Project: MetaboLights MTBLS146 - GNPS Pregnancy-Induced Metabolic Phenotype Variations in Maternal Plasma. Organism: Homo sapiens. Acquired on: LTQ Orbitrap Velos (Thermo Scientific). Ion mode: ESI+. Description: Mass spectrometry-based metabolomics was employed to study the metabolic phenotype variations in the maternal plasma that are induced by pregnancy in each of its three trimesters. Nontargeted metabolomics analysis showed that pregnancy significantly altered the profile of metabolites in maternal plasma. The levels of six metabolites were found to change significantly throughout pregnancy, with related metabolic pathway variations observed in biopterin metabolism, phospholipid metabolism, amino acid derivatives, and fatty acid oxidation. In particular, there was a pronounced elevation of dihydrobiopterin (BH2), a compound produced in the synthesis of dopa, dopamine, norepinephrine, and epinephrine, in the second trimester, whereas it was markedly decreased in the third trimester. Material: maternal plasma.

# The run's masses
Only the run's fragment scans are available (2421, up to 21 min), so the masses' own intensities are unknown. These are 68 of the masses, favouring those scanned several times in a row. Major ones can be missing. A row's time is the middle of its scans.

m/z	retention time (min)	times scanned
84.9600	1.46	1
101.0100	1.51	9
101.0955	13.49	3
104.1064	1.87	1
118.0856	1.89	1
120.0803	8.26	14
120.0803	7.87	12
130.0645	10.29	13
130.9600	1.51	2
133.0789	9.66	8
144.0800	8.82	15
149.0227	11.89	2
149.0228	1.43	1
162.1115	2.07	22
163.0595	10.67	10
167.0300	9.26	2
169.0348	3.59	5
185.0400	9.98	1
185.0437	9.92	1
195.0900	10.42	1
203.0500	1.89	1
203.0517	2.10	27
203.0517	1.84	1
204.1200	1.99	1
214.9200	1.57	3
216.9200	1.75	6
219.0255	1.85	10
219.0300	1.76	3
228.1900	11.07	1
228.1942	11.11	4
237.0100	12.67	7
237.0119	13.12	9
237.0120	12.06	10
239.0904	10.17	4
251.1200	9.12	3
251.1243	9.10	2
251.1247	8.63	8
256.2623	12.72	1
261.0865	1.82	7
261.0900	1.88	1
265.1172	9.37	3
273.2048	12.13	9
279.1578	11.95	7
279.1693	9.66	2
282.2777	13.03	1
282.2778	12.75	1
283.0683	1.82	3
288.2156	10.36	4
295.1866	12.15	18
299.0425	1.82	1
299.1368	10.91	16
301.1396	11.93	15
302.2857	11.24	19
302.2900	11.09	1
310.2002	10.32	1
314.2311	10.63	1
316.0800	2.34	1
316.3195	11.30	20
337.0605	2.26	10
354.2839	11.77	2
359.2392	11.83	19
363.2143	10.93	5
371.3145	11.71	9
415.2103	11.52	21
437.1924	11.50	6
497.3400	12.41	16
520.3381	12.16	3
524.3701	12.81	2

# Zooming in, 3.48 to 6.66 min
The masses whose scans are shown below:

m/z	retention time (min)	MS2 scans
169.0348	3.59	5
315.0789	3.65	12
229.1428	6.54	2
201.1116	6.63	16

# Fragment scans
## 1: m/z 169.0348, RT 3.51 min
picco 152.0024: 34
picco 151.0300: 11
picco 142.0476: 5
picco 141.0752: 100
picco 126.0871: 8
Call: Ion formula probably C5H5N4O3+. This scan alone may not settle the call. Some main peaks are unassigned, so the spectrum may be mixed.

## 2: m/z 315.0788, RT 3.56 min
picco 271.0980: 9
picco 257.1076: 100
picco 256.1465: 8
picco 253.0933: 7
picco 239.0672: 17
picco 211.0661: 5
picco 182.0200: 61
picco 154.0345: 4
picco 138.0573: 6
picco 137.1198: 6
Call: Ion formula probably C10H16N2NaO8+. This scan alone may not settle the call. Some main peaks are unassigned, so the spectrum may be mixed.

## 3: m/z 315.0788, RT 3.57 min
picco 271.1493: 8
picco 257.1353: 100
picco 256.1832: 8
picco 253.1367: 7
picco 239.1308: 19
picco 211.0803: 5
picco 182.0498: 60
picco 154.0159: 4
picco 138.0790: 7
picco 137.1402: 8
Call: Ion formula C10H16N2NaO8+; adduct and structure open. This scan alone may not settle the call. Some main peaks are unassigned, so the spectrum may be mixed.

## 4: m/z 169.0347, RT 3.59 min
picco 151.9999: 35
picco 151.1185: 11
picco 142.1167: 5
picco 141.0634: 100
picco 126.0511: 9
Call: Ion formula probably C5H5N4O3+. This scan alone may not settle the call. Some main peaks are unassigned, so the spectrum may be mixed.

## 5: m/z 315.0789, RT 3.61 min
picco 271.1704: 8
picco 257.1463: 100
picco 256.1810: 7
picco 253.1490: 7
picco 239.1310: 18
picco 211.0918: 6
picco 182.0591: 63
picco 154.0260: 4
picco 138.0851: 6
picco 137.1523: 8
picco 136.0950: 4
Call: Ion formula probably C10H16N2NaO8+. This scan alone may not settle the call. Some main peaks are unassigned, so the spectrum may be mixed.

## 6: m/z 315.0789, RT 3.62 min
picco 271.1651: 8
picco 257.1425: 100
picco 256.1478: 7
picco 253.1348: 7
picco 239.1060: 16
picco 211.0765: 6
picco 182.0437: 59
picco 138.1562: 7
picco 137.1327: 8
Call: Ion formula probably C10H16N2NaO8+. This scan alone may not settle the call. Some main peaks are unassigned, so the spectrum may be mixed.

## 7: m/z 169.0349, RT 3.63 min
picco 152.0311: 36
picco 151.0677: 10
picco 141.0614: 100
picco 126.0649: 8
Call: Ion formula probably C5H5N4O3+. This scan alone may not settle the call. Some main peaks are unassigned, so the spectrum may be mixed.

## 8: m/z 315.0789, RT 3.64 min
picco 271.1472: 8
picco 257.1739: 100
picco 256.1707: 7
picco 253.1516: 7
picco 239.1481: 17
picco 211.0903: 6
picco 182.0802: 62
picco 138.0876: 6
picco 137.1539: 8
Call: Ion formula C10H16N2NaO8+; adduct and structure open. This scan alone may not settle the call. Some main peaks are unassigned, so the spectrum may be mixed.

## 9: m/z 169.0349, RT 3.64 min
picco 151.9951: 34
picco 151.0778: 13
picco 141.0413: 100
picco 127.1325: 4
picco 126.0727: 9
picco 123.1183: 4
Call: [M+H]+ of C5H4N4O3, probably Uric acid, O=c1[nH]c(=O)c2[nH]c(O)nc2[nH]1. This scan alone may not settle the call.
Peak formulas, by exact mass: 141.0413 = C4H5N4O2+ loss of CO
Structure candidates for C5H4N4O3 [M+H]+, most likely first: Uric acid, O=c1[nH]c(=O)c2[nH]c(O)nc2[nH]1 (74%); not listed (26%)

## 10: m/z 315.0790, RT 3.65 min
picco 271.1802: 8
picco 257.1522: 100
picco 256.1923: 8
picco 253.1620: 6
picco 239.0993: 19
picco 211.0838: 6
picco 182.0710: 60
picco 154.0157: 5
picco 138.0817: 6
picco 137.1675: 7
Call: Ion formula probably C10H16N2NaO8+. This scan alone may not settle the call. Some main peaks are unassigned, so the spectrum may be mixed.

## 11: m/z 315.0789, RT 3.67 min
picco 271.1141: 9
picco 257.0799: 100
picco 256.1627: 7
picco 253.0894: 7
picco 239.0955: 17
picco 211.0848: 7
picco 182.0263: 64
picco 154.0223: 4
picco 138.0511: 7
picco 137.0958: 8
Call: Ion formula probably C10H16N2NaO8+. Some main peaks are unassigned, so the spectrum may be mixed.

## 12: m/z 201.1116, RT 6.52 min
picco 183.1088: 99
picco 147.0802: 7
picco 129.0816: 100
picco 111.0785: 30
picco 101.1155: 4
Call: Ion formula probably C10H17O4+. This scan alone may not settle the call. Some main peaks are unassigned, so the spectrum may be mixed.

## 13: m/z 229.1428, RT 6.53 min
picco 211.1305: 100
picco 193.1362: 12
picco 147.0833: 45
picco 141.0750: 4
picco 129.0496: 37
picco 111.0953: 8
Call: Ion formula probably C12H21O4+. This scan alone may not settle the call.

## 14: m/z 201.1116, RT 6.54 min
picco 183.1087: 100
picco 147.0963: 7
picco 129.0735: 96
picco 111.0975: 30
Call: Ion formula probably C10H17O4+. This scan alone may not settle the call. Some main peaks are unassigned, so the spectrum may be mixed.

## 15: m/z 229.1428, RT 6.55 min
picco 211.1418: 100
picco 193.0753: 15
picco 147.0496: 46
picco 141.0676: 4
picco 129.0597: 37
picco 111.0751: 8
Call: Ion formula probably C12H21O4+. This scan alone may not settle the call. Some main peaks are unassigned, so the spectrum may be mixed.

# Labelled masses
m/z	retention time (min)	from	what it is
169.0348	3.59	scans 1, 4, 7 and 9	likely Uric acid, C5H4N4O3 [M+H]+
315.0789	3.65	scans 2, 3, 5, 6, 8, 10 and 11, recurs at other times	tentatively C10H16N2NaO8+ (the spectrum may be mixed) (perhaps background, or a peak's tail)
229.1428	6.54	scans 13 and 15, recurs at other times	tentatively C12H21O4+ (perhaps background, or a peak's tail)
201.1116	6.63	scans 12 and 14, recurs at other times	tentatively C10H17O4+ (the spectrum may be mixed) (perhaps background, or a peak's tail)